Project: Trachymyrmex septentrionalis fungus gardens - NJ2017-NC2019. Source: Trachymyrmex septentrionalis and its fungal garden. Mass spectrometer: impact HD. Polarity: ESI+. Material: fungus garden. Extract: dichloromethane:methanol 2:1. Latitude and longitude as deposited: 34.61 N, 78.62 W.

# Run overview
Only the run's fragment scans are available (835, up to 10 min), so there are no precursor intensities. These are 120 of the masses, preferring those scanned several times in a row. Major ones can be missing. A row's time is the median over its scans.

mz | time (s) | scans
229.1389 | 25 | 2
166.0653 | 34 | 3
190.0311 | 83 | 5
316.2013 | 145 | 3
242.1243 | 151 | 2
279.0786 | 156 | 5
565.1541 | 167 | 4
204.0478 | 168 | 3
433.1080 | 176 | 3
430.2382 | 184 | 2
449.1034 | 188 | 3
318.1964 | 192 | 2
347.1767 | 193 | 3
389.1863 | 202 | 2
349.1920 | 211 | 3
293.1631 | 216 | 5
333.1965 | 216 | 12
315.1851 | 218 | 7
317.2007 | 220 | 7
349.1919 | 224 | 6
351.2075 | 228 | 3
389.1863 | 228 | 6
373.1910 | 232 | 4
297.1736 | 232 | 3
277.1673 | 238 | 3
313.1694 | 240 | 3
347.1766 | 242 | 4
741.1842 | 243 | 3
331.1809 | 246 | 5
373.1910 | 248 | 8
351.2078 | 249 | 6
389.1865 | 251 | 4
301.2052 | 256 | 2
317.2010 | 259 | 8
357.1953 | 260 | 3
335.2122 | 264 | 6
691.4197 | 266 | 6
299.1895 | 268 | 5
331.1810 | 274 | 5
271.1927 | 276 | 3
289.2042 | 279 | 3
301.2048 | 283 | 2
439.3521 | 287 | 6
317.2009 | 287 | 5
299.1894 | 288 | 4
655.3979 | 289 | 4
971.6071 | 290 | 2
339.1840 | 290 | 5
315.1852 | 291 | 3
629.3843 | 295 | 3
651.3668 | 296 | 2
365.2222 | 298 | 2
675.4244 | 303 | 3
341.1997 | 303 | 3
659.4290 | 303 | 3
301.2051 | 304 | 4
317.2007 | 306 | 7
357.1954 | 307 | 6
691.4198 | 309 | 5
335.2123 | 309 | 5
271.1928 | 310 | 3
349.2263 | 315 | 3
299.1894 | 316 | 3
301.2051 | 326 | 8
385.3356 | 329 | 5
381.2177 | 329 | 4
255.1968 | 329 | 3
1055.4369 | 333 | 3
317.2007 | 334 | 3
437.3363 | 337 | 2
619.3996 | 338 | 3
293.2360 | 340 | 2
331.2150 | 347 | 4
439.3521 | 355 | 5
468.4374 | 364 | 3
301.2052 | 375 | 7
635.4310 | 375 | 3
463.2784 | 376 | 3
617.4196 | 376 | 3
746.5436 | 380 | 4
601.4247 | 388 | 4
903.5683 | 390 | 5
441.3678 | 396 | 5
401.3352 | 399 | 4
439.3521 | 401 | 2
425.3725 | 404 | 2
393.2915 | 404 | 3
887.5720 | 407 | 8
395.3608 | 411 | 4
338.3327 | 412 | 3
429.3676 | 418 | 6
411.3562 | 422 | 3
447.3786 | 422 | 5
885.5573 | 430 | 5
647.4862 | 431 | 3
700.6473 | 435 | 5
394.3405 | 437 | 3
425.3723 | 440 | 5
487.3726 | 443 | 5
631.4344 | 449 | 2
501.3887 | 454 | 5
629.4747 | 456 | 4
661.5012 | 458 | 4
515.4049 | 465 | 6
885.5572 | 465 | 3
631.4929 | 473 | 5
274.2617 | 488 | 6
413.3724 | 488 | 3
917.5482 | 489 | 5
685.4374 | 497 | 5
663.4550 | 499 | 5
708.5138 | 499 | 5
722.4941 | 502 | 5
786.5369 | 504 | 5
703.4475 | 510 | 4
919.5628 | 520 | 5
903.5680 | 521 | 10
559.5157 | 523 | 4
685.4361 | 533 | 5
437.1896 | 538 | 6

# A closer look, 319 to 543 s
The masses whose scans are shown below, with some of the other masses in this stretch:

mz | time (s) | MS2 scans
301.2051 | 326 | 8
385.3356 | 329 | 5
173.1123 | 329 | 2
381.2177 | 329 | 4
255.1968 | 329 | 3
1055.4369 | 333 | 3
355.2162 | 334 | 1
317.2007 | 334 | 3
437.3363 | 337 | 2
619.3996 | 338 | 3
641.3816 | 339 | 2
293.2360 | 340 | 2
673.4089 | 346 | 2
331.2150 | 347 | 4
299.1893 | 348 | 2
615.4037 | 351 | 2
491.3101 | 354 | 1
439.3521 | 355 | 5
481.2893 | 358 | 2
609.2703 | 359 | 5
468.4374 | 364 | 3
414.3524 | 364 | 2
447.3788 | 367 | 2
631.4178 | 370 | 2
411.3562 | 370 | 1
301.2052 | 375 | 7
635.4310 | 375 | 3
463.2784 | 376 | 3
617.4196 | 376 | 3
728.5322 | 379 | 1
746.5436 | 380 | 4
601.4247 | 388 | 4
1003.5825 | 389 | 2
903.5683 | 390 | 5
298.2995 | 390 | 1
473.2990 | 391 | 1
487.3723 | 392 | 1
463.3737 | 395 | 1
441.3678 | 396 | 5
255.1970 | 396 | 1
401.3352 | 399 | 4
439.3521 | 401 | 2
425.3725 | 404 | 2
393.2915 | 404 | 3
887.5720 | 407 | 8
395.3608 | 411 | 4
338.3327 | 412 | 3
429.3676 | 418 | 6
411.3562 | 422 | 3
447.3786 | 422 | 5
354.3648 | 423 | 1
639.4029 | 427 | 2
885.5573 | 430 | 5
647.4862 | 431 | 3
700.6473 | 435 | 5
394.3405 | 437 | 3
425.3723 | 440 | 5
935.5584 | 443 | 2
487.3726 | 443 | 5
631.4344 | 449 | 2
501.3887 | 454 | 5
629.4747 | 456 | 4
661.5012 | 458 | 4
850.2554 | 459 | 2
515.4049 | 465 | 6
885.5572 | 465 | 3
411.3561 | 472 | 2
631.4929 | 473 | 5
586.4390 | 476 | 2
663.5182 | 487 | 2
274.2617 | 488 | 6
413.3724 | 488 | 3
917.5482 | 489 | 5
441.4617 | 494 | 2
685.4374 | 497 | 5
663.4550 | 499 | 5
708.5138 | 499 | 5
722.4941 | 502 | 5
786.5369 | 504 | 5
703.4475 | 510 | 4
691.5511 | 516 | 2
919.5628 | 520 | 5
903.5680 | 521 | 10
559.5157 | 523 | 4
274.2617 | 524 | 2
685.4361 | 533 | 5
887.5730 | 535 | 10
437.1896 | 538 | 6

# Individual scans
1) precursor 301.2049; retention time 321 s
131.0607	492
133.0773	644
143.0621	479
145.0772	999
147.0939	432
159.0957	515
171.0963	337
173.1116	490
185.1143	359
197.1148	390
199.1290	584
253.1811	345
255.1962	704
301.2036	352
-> No annotation.

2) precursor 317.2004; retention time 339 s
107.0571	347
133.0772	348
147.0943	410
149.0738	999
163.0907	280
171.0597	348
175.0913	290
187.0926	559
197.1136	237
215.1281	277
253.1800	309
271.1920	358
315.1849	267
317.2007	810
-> Unassigned.

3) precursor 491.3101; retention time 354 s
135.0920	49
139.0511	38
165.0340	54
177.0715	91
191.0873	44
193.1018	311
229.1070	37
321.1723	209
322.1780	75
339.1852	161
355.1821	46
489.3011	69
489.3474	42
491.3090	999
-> Low-mass fragments fit 135.0920 C8H11N2+.

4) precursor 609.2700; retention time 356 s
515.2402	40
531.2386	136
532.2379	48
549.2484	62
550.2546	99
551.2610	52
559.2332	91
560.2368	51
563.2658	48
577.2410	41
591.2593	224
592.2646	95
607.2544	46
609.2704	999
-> Tentative composition C34H41O10+. (p = 0.61).
Candidates for C34H40O10 [M+H]+, with the chance of each: Scortechinone R, C=C(C)C(O)Cc1c(O)c2c(c3c1OC(C)C3(C)C)OC13C(=CC4(OC)CC1C(C)(C)OC3(CC=C(C)C(=O)O)C4=O)C2=O (0.21) | not listed (0.79)
Peak assignments: m/z 609.2704 C34H41O10+ precursor | m/z 591.2593 C34H39O9+ (loss of H2O) | m/z 559.2332 C33H35O8+ | m/z 550.2546 C32H38O8+• | m/z 549.2484 C32H37O8+ (loss of C2H4O2) | m/z 531.2386 C32H35O7+ (loss of C2H6O3)

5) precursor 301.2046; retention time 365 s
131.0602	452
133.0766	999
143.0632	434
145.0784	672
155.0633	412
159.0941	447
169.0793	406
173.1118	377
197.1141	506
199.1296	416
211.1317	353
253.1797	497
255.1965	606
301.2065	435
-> Not annotated.

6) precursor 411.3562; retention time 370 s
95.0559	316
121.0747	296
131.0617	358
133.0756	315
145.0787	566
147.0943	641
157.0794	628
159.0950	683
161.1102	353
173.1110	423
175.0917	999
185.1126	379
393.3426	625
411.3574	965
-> No annotation.

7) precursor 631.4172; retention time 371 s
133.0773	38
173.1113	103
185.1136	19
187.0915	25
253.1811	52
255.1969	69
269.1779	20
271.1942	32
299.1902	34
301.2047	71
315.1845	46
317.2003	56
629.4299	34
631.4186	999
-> Tentative composition C35H60NaO8+. A better scan would help confirm this.

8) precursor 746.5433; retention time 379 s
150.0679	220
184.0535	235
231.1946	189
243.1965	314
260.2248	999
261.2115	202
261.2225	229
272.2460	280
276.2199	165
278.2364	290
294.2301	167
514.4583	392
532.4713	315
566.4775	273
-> Mass differences fit C6H12O6 to 566.4775.

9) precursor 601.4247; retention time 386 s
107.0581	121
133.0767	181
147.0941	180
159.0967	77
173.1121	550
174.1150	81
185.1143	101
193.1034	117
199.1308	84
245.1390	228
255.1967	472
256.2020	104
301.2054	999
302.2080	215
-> Not annotated.

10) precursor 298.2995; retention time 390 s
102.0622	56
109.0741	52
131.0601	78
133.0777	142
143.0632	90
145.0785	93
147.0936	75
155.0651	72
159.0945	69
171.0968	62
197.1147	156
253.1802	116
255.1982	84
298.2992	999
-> No annotation.

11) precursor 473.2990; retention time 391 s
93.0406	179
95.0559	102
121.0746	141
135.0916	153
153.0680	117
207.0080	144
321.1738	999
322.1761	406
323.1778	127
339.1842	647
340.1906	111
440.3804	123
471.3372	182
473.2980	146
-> Low-mass fragments fit 135.0916 C8H11N2+.

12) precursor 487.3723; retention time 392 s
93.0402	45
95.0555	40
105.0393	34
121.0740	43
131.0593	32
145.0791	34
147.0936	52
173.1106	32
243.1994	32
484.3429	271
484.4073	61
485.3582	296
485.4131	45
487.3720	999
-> No annotation.

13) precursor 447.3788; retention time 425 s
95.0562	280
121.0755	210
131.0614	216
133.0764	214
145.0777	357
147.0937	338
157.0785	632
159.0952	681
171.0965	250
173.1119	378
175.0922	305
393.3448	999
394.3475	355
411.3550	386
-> Unknown.

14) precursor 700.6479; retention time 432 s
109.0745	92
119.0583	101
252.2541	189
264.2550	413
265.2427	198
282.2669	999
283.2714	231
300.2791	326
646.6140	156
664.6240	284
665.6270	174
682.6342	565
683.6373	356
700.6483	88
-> Tentative composition C42H86NO6+. A better scan would help confirm this. Some main peaks are unassigned, so the spectrum may be mixed.

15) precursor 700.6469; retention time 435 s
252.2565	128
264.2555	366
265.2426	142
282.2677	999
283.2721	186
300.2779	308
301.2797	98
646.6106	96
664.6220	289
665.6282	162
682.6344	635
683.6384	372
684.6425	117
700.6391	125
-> Tentative composition C42H86NO6+. A better scan would help confirm this. Some main peaks are unassigned, so the spectrum may be mixed.

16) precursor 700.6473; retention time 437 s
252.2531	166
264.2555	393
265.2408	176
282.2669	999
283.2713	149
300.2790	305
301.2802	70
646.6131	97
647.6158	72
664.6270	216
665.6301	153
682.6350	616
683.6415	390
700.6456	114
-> Tentative composition C42H86NO6+. A better scan would help confirm this.

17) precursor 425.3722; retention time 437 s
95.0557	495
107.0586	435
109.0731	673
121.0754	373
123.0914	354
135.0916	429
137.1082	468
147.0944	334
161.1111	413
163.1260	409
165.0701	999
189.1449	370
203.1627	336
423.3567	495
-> Low-mass fragments fit 165.0701 C13H9+, 135.0916 C8H11N2+, 123.0914 C7H11N2+.

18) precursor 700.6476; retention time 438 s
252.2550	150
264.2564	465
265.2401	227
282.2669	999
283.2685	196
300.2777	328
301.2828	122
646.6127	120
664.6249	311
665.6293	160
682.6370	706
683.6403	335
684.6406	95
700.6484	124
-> Tentative composition C42H86NO6+. A better scan would help confirm this. Some main peaks are unassigned, so the spectrum may be mixed.

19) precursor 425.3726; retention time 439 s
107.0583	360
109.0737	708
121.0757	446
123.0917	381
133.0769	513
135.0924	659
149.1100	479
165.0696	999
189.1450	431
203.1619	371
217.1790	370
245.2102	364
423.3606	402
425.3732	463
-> Low-mass fragments fit 123.0917 C7H11N2+, 121.0757 C7H9N2+.

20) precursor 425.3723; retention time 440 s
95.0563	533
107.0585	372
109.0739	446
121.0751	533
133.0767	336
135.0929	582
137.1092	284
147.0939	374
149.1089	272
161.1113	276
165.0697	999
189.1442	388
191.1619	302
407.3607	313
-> Mass differences fit H2O to 407.3607.

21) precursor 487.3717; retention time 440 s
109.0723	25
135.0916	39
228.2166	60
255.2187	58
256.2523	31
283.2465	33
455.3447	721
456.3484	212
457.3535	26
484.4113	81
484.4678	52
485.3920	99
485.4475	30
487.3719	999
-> Mass differences fit CH4O to 455.3447. Low-mass fragments fit 135.0916 C8H11N2+.

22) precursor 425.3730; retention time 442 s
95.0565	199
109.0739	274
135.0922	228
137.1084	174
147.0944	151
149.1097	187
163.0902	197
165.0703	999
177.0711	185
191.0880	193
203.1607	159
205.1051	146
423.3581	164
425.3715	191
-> Low-mass fragments fit 165.0703 C13H9+, 135.0922 C8H11N2+.

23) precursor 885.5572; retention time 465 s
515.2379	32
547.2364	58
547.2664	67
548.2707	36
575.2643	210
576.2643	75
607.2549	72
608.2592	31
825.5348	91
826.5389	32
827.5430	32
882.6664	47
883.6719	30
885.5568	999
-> Likely formula C55H72N4O6 ([M+H]+, ion C55H73N4O6+). A better scan would help confirm this. (p = 0.77).
Peak assignments: m/z 885.5568 C55H73N4O6+ precursor | m/z 607.2549 C35H35N4O6+ | m/z 575.2643 C35H35N4O4+ | m/z 548.2707 C40H36O2+• | m/z 547.2664 C31H37N3O6+• | m/z 547.2364 C35H33NO5+•

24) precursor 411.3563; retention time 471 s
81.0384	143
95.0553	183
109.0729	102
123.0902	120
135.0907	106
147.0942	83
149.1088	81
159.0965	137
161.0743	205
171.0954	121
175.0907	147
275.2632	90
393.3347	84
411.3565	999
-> Unknown.

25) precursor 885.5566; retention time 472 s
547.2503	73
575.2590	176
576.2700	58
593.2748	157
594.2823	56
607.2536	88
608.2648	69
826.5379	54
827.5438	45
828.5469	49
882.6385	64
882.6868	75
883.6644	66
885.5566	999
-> Tentative composition C55H73N4O6+. A better scan would help confirm this.

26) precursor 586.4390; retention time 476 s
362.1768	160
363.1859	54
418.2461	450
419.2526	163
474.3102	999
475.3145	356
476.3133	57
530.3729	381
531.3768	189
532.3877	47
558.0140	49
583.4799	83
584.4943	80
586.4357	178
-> Tentative composition C36H61NO3P+. A better scan would help confirm this.

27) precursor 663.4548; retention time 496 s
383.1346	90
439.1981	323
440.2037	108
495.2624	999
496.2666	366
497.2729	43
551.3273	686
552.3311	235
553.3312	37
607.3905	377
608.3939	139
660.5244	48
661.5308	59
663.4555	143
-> The ion is C42H64O4P+. A better scan would help confirm this.

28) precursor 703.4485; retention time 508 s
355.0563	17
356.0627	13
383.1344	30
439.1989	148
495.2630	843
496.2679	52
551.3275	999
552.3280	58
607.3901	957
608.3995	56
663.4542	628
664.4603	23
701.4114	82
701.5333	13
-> Tentative composition C42H65NaO5P+. (p = 0.87).
Peak assignments: m/z 663.4542 C42H64O4P+ (loss of HNaO) | m/z 495.2630 C28H41NaO4P+

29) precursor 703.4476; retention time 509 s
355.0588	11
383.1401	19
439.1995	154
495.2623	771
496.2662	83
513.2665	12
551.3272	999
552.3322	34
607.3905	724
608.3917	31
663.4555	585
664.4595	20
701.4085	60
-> Tentative composition C42H65NaO5P+. (p = 0.87).
Peak assignments: m/z 663.4555 C42H64O4P+ (loss of HNaO) | m/z 495.2623 C28H41NaO4P+

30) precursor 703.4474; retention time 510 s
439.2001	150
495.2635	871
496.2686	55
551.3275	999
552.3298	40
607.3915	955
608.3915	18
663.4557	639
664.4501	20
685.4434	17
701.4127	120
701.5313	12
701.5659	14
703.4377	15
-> Tentative composition C42H65NaO5P+. (p = 0.87).
Peak assignments: m/z 663.4557 C42H64O4P+ (loss of HNaO) | m/z 607.3915 C38H56O4P+ (loss of C4H9NaO) | m/z 495.2635 C28H41NaO4P+ | m/z 439.2001 C24H33NaO4P+

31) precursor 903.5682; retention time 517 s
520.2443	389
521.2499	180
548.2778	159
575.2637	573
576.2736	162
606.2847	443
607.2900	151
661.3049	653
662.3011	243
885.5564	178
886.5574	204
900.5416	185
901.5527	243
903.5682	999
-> Tentative composition C55H75N4O7+. This spectrum alone may not be enough to confirm it. (p = 0.51).
Peak assignments: m/z 903.5682 C55H75N4O7+ precursor | m/z 661.3049 C41H43NO7+• | m/z 606.2847 C38H40NO6+ | m/z 576.2736 C37H38NO5+ | m/z 575.2637 C35H35N4O4+ | m/z 520.2443 C29H34N3O6+

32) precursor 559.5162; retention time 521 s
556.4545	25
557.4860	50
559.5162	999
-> Likely inorganic or metal-containing ion. A better scan would help confirm this. (p = 0.78)

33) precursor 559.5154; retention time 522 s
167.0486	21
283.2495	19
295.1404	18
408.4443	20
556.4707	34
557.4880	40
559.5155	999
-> Likely inorganic or metal-containing ion. A better scan would help confirm this. (p = 0.78)

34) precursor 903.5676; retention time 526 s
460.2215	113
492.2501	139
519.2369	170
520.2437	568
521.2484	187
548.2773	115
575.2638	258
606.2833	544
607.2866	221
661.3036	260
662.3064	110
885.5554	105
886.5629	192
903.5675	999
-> Tentative composition C55H75N4O7+. A better scan would help confirm this. (p = 0.56).
Peak assignments: m/z 903.5675 C55H75N4O7+ precursor | m/z 886.5629 C55H74N4O6+• | m/z 575.2638 C35H35N4O4+ | m/z 520.2437 C29H34N3O6+ | m/z 519.2369 C31H35O7+ | m/z 492.2501 C28H34N3O5+ | m/z 460.2215 C24H32N2O7+•

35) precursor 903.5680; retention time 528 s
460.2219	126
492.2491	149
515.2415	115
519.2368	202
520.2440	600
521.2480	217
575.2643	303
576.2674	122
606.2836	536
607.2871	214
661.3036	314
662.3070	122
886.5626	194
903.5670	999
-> Tentative composition C55H75N4O7+. This spectrum alone may not be enough to confirm it. (p = 0.53).
Peak assignments: m/z 903.5670 C55H75N4O7+ precursor | m/z 886.5626 C55H74N4O6+• | m/z 575.2643 C35H35N4O4+ | m/z 520.2440 C29H34N3O6+ | m/z 519.2368 C31H35O7+ | m/z 492.2491 C28H34N3O5+ | m/z 460.2219 C27H30N3O4+

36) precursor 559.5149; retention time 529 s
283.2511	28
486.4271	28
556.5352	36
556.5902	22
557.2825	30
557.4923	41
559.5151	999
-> Likely inorganic or metal-containing ion. A better scan would help confirm this. (p = 0.78)

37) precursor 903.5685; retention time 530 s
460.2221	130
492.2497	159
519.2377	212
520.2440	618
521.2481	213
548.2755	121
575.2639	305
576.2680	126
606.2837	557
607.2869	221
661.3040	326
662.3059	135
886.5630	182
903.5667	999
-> Likely formula C55H74N4O7 ([M+H]+, ion C55H75N4O7+). A better scan would help confirm this. (p = 0.80).
Peak assignments: m/z 903.5667 C55H75N4O7+ precursor | m/z 886.5630 C55H74N4O6+• | m/z 575.2639 C35H35N4O4+ | m/z 548.2755 C31H38N3O6+ | m/z 520.2440 C29H34N3O6+ | m/z 492.2497 C28H34N3O5+ | m/z 460.2221 C27H30N3O4+

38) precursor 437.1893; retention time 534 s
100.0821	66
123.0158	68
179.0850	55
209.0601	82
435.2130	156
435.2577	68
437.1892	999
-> Tentative composition C25H29N2O3S+. A better scan would help confirm this.

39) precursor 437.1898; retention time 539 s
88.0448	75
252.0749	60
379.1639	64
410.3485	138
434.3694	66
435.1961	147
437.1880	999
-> Tentative composition C25H29N2O3S+. A better scan would help confirm this.

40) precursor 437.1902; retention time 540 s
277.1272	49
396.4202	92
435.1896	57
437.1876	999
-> Tentative composition C25H29N2O3S+. A better scan would help confirm this.

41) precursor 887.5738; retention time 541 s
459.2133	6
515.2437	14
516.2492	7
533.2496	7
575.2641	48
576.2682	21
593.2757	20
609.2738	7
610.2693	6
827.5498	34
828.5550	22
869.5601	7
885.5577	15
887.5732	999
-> Mass differences fit H2O to 869.5601, C2H4O2 to 827.5498.

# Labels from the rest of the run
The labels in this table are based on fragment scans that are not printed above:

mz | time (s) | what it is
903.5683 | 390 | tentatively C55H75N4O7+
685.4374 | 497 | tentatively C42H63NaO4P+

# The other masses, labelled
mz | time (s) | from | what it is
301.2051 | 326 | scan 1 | not assigned
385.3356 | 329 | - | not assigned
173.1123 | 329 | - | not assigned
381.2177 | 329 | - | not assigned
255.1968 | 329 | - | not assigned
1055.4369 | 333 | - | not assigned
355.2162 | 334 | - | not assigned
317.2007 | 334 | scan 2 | not assigned
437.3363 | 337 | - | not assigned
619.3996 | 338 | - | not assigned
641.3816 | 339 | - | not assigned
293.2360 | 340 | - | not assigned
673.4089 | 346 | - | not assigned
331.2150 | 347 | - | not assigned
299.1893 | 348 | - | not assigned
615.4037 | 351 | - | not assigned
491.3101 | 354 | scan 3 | not assigned
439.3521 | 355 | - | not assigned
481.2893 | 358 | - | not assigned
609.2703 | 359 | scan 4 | tentatively C34H41O10+
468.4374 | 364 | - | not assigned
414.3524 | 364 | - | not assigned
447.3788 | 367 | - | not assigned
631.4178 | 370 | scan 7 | tentatively C35H60NaO8+
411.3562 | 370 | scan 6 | not assigned
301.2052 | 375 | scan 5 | not assigned
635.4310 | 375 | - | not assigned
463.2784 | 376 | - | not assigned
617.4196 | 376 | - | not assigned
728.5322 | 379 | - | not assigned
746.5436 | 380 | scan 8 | not assigned
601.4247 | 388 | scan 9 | not assigned
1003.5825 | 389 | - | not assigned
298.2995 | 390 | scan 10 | not assigned
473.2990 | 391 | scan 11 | not assigned
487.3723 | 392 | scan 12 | not assigned
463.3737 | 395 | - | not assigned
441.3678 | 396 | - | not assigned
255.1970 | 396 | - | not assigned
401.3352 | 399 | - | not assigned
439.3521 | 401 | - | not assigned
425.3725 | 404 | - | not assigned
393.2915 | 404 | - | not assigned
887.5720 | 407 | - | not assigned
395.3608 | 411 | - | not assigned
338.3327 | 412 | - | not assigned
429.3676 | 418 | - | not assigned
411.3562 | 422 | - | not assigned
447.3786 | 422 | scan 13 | not assigned
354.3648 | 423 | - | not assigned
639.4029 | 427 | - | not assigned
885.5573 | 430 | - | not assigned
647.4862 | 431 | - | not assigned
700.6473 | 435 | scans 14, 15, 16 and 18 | tentatively C42H86NO6+ (the spectrum may be mixed)
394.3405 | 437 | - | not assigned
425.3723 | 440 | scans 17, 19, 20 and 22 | not assigned
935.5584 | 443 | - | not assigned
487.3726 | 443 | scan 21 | not assigned
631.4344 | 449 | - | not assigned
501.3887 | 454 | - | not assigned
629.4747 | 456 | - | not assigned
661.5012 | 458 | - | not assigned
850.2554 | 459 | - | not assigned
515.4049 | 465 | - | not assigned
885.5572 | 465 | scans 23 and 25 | probably C55H72N4O6 [M+H]+
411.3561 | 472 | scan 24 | not assigned
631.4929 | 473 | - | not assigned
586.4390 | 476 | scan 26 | tentatively C36H61NO3P+
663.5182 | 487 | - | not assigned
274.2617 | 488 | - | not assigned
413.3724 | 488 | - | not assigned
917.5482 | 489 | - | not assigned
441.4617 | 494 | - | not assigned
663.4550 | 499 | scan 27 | probably C42H64O4P+
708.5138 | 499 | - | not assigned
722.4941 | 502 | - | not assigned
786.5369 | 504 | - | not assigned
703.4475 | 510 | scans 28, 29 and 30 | tentatively C42H65NaO5P+
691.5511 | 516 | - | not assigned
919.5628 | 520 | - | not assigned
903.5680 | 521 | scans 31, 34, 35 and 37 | probably C55H74N4O7 [M+H]+
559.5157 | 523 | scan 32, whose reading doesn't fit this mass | not assigned
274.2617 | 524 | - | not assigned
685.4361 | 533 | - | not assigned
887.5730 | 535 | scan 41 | not assigned
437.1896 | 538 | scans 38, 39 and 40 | tentatively C25H29N2O3S+